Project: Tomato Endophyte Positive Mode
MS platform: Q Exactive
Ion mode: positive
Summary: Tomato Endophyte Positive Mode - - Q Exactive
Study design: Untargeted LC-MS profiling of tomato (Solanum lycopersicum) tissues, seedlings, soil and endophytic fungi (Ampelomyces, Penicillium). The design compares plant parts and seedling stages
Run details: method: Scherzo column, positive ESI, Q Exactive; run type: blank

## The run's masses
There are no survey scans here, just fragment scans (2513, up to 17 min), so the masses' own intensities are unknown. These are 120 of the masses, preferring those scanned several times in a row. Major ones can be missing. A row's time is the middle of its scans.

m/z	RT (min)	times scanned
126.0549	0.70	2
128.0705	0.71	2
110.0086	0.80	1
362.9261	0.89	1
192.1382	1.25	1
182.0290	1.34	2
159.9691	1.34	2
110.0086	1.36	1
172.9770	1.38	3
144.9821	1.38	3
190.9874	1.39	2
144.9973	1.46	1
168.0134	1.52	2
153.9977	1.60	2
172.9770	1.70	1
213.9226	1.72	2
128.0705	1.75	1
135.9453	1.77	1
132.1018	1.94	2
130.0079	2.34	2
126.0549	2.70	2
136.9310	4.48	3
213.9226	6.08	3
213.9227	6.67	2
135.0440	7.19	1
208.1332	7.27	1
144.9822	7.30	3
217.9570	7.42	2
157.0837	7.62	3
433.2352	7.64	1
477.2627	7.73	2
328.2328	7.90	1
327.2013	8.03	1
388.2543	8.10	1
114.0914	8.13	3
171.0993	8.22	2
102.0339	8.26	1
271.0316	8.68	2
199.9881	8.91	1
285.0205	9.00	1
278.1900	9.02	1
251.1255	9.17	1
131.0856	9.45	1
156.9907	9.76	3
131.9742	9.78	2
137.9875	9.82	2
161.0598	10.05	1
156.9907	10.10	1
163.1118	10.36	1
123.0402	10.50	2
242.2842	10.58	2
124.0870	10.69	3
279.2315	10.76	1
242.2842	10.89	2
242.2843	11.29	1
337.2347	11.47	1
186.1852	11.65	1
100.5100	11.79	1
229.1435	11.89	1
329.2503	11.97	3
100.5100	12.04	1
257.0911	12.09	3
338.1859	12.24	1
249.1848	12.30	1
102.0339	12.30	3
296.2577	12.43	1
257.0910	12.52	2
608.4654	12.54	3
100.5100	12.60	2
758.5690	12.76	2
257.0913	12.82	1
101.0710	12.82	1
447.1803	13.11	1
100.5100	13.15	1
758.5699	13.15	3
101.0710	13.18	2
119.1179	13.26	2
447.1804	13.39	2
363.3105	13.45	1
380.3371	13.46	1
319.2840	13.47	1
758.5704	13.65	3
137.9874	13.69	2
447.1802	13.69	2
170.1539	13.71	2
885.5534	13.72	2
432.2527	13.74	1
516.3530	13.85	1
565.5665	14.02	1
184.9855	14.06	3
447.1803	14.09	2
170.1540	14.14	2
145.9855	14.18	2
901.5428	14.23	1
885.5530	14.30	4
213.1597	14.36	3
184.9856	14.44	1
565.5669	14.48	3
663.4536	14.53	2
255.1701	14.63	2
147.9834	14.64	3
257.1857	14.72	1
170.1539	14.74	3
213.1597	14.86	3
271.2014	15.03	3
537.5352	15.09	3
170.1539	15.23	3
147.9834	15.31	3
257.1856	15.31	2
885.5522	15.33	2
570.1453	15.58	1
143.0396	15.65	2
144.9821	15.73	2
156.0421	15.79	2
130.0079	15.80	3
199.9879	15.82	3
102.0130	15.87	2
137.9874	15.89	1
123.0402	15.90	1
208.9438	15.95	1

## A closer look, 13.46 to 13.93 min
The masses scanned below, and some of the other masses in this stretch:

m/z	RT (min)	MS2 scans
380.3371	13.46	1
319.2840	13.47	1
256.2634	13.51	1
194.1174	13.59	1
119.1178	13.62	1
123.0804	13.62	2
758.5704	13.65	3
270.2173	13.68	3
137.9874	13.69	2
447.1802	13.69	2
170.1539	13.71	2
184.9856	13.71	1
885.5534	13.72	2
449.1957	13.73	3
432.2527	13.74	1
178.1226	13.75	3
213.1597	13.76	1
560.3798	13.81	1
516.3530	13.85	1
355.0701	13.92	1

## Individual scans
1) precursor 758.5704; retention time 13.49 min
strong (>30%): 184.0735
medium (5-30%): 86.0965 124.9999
phosphatidylcholine; PC 34:2; C42H80NO8P; [M+H]+.
Annotated peaks:
184.0735: C5H15NO4P+
124.9999: C2H6O4P+
86.0965: C5H12N+

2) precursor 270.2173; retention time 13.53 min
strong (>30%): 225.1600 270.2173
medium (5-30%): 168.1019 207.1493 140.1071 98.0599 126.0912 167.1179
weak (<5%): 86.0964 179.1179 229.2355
C14H28N3O2+; most likely C14H27N3O2 as [M+H]+. No structure assigned.
Annotated peaks:
270.2173: precursor
225.1600: C12H21N2O2+ loss of C2H7N
207.1493: C12H19N2O+
168.1019: C9H14NO2+ loss of C5H14N2
167.1179: C9H15N2O+ loss of C5H13NO
140.1071: C8H14NO+ loss of C6H14N2O
126.0912: C7H12NO+ loss of C7H16N2O
98.0599: C5H8NO+ loss of C9H20N2O

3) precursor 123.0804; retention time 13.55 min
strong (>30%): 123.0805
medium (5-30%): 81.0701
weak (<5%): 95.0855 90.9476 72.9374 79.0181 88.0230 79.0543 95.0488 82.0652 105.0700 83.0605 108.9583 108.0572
C8H11O+; most likely C8H10O as [M+H]+. No structure assigned.
Annotated peaks:
123.0805: precursor
108.0572: C7H8O+•
105.0700: C8H9+ loss of H2O
95.0855: C7H11+ loss of CO
95.0488: C6H7O+ loss of C2H4
81.0701: C6H9+ loss of C2H2O
79.0543: C6H7+ loss of C2H4O
79.0181: C5H3O+ loss of C3H8

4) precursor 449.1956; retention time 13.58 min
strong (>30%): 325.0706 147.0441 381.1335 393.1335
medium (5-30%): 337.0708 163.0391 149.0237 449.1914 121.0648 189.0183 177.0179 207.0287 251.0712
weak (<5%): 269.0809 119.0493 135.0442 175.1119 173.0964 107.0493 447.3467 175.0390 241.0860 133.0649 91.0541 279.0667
C27H29O6+; most likely C27H28O6 as [M+H]+. No structure assigned.
Annotated peaks:
449.1914: precursor
393.1335: C23H21O6+ loss of C4H8
381.1335: C22H21O6+ loss of C5H8
337.0708: C19H13O6+ loss of C8H16
325.0706: C18H13O6+ loss of C9H16
269.0809: C16H13O4+ loss of C11H16O2
251.0712: C16H11O3+ loss of C11H18O3
207.0287: C10H7O5+
177.0179: C9H5O4+
175.1119: C12H15O+
173.0964: C12H13O+
163.0391: C9H7O3+
149.0237: C8H5O3+
147.0441: C9H7O2+
135.0442: C8H7O2+
121.0648: C8H9O+
119.0493: C8H7O+
Candidates for C27H28O6 [M+H]+, with the chance of each:
Aspulvinone O, CC(C)=CCc1cc(C=C2OC(=O)C(c3cc(CC=C(C)C)c(O)cc3O)=C2O)ccc1O: 0.26
CC(C)=CCc1cc(C=C2OC(=O)C(c3cc4c(cc3O)OC(C)(C)CC4)=C2O)ccc1O: 0.03
CC(C)=CCc1cc(C2=C(O)C(=Cc3cc(CC=C(C)C)c(O)cc3O)OC2=O)ccc1O (in silico): 0.03
not listed: 0.68

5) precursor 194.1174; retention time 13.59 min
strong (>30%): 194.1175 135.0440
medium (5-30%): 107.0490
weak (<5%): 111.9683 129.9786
[M]+ of C11H16NO2; a weak lead is (4-carboxyphenyl)methyl-trimethylazanium, C[N+](C)(C)Cc1ccc(C(=O)O)cc1 or something close to it.
Annotated peaks:
194.1175: precursor
135.0440: C8H7O2+ loss of C3H9N
107.0490: C7H7O+ loss of C4H9NO
Candidates for C11H16NO2 [M]+, with the chance of each:
(4-carboxyphenyl)methyl-trimethylazanium, C[N+](C)(C)Cc1ccc(C(=O)O)cc1: 0.46
(3-carboxyphenyl)methyl-trimethylazanium, C[N+](C)(C)Cc1cccc(C(=O)O)c1: 0.06
not listed: 0.48

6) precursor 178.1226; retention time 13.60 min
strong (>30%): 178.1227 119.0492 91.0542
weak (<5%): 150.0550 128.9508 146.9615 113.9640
Ion formula C11H16NO+; adduct and structure open.
Annotated peaks:
178.1227: precursor
119.0492: C8H7O+ loss of C3H9N
91.0542: C7H7+ loss of C4H9NO
Candidates for C11H16NO [M]+, with the chance of each:
trimethyl(phenacyl)azanium, C[N+](C)(C)CC(=O)c1ccccc1: 0.51
not listed: 0.49

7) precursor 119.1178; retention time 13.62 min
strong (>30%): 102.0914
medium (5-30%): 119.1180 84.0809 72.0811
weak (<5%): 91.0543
C5H15N2O+; most likely C5H14N2O as [M+H]+. No structure assigned.
Annotated peaks:
119.1180: precursor
102.0914: C5H12NO+ loss of NH3
84.0809: C5H10N+ loss of H2O + NH3
72.0811: C4H10N+ loss of CH5NO

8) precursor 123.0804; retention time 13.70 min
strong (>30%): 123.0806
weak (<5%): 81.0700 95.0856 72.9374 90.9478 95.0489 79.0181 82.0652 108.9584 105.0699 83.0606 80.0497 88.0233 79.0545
C8H11O+; most likely C8H10O as [M+H]+. No structure assigned.
Annotated peaks:
123.0806: precursor
105.0699: C8H9+ loss of H2O
95.0856: C7H11+ loss of CO
95.0489: C6H7O+ loss of C2H4
81.0700: C6H9+ loss of C2H2O
79.0545: C6H7+ loss of C2H4O
79.0181: C5H3O+ loss of C3H8

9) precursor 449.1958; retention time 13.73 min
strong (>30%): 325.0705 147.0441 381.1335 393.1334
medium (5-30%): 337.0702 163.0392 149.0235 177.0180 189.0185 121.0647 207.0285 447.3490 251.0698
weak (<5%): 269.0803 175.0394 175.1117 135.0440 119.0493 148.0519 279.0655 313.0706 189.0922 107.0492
C27H29O6+; most likely C27H28O6 as [M+H]+. No structure assigned.
Annotated peaks:
393.1334: C23H21O6+ loss of C4H8
381.1335: C22H21O6+ loss of C5H8
337.0702: C19H13O6+ loss of C8H16
325.0705: C18H13O6+ loss of C9H16
269.0803: C16H13O4+ loss of C11H16O2
251.0698: C16H11O3+ loss of C11H18O3
207.0285: C10H7O5+
177.0180: C9H5O4+
175.1117: C12H15O+
175.0394: C10H7O3+
163.0392: C9H7O3+
149.0235: C8H5O3+
147.0441: C9H7O2+
121.0647: C8H9O+
Candidates for C27H28O6 [M+H]+, with the chance of each:
Aspulvinone O, CC(C)=CCc1cc(C=C2OC(=O)C(c3cc(CC=C(C)C)c(O)cc3O)=C2O)ccc1O: 0.26
CC(C)=CCc1cc(C=C2OC(=O)C(c3cc4c(cc3O)OC(C)(C)CC4)=C2O)ccc1O: 0.03
CC(C)=CCc1cc(C2=C(O)C(=Cc3cc(CC=C(C)C)c(O)cc3O)OC2=O)ccc1O (in silico): 0.03
not listed: 0.68

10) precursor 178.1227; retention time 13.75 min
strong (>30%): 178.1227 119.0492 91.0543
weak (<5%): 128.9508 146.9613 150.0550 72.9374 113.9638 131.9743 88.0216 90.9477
Ion formula C11H16NO+; adduct and structure open.
Annotated peaks:
178.1227: precursor
119.0492: C8H7O+ loss of C3H9N
91.0543: C7H7+ loss of C4H9NO

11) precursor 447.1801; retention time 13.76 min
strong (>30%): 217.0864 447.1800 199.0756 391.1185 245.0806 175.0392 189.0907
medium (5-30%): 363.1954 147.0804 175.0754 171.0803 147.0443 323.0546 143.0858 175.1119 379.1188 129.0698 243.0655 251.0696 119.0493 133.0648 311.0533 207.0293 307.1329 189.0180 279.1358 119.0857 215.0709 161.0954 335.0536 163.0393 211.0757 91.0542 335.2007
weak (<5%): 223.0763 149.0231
C27H27O6+; most likely C27H26O6 as [M+H]+. No structure assigned. Class: Benzopyrans.
Annotated peaks:
447.1800: precursor
391.1185: C23H19O6+ loss of C4H8
379.1188: C22H19O6+ loss of C5H8
363.1954: C24H27O3+ loss of C3O3
323.0546: C18H11O6+ loss of C9H16
307.1329: C20H19O3+ loss of C7H8O3
251.0696: C16H11O3+ loss of C11H16O3
245.0806: C14H13O4+
243.0655: C14H11O4+
223.0763: C15H11O2+
217.0864: C13H13O3+
215.0709: C13H11O3+
211.0757: C14H11O2+
207.0293: C10H7O5+
199.0756: C13H11O2+
189.0907: C12H13O2+
175.1119: C12H15O+
175.0754: C11H11O2+
175.0392: C10H7O3+
171.0803: C12H11O+
163.0393: C9H7O3+
161.0954: C11H13O+
149.0231: C8H5O3+
147.0804: C10H11O+
147.0443: C9H7O2+
143.0858: C11H11+
133.0648: C9H9O+
129.0698: C10H9+
119.0857: C9H11+
119.0493: C8H7O+
91.0542: C7H7+
Candidates for C27H26O6 [M+H]+, with the chance of each:
Aspulvinone B1, CC(C)=CCc1cc(C=C2OC(=O)C(c3cc4c(cc3O)OC(C)(C)C=C4)=C2O)ccc1O: 0.26
CC1(C)C=Cc2cc(C3=C(O)C(=Cc4ccc5c(c4)CCC(C)(C)O5)OC3=O)c(O)cc2O1 (in silico): 0.06
not listed: 0.68

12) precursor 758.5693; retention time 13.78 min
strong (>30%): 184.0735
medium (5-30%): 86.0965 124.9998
[M+H]+ of PC 34:2, C42H80NO8P (rule-based lipid annotation).
Annotated peaks:
184.0735: C5H15NO4P+
124.9998: C2H6O4P+
86.0965: C5H12N+

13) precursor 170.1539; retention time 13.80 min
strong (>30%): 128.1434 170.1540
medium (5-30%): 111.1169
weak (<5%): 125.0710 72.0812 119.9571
Ion formula C10H20NO+; adduct and structure open.
Annotated peaks:
170.1540: precursor
128.1434: C8H18N+ loss of C2H2O
111.1169: C8H15+ loss of C2H5NO

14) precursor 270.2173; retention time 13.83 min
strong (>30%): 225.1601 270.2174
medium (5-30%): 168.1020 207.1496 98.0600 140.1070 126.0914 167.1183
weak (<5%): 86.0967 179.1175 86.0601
C14H28N3O2+; most likely C14H27N3O2 as [M+H]+. No structure assigned.
Annotated peaks:
270.2174: precursor
225.1601: C12H21N2O2+ loss of C2H7N
207.1496: C12H19N2O+
168.1020: C9H14NO2+ loss of C5H14N2
167.1183: C9H15N2O+ loss of C5H13NO
140.1070: C8H14NO+ loss of C6H14N2O
126.0914: C7H12NO+ loss of C7H16N2O
98.0600: C5H8NO+ loss of C9H20N2O

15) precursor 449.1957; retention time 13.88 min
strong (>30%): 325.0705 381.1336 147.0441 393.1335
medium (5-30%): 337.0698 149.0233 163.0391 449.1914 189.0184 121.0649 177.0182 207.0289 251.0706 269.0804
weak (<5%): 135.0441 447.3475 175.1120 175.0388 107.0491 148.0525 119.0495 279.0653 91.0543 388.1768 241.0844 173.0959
C27H29O6+; most likely C27H28O6 as [M+H]+. No structure assigned.
Annotated peaks:
449.1914: precursor
393.1335: C23H21O6+ loss of C4H8
381.1336: C22H21O6+ loss of C5H8
337.0698: C19H13O6+ loss of C8H16
325.0705: C18H13O6+ loss of C9H16
269.0804: C16H13O4+ loss of C11H16O2
251.0706: C16H11O3+ loss of C11H18O3
207.0289: C10H7O5+
177.0182: C9H5O4+
175.1120: C12H15O+
175.0388: C10H7O3+
163.0391: C9H7O3+
149.0233: C8H5O3+
147.0441: C9H7O2+
135.0441: C8H7O2+
121.0649: C8H9O+
Candidates for C27H28O6 [M+H]+, with the chance of each:
Aspulvinone O, CC(C)=CCc1cc(C=C2OC(=O)C(c3cc(CC=C(C)C)c(O)cc3O)=C2O)ccc1O: 0.26
CC(C)=CCc1cc(C=C2OC(=O)C(c3cc4c(cc3O)OC(C)(C)CC4)=C2O)ccc1O: 0.03
CC(C)=CCc1cc(C2=C(O)C(=Cc3cc(CC=C(C)C)c(O)cc3O)OC2=O)ccc1O (in silico): 0.03
not listed: 0.68

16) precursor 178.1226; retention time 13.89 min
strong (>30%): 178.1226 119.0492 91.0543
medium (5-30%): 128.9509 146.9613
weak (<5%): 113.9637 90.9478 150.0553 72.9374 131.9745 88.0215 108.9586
Ion formula C11H16NO+; adduct and structure open.
Annotated peaks:
178.1226: precursor
119.0492: C8H7O+ loss of C3H9N
91.0543: C7H7+ loss of C4H9NO

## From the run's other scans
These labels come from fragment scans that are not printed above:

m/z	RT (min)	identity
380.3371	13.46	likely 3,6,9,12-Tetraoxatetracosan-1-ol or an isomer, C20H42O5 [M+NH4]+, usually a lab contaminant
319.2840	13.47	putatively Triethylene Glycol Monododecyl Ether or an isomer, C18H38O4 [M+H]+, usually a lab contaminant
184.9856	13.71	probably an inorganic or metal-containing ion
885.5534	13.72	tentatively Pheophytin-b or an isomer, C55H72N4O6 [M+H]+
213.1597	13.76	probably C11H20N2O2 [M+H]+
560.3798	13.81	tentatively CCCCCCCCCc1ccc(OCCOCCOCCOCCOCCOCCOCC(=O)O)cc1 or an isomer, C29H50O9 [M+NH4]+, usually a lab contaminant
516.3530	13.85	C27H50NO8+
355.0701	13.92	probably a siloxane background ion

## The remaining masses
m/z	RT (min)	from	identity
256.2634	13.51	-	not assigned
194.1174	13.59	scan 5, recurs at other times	tentatively (4-carboxyphenyl)methyl-trimethylazanium or an isomer, C11H16NO2 [M]+, usually a lab contaminant (perhaps background, or a peak's tail)
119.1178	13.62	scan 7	probably C5H14N2O [M+H]+
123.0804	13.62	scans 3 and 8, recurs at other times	probably C8H10O [M+H]+ (perhaps background, or a peak's tail)
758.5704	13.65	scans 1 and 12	PC 34:2, C42H80NO8P [M+H]+
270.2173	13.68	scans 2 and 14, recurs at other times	probably C14H27N3O2 [M+H]+ (perhaps background, or a peak's tail)
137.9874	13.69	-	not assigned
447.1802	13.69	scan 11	probably C27H26O6 [M+H]+
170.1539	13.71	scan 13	C10H20NO+
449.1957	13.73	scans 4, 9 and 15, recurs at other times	probably C27H28O6 [M+H]+ (perhaps background, or a peak's tail)
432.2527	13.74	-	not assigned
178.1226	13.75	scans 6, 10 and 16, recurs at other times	C11H16NO+ (perhaps background, or a peak's tail)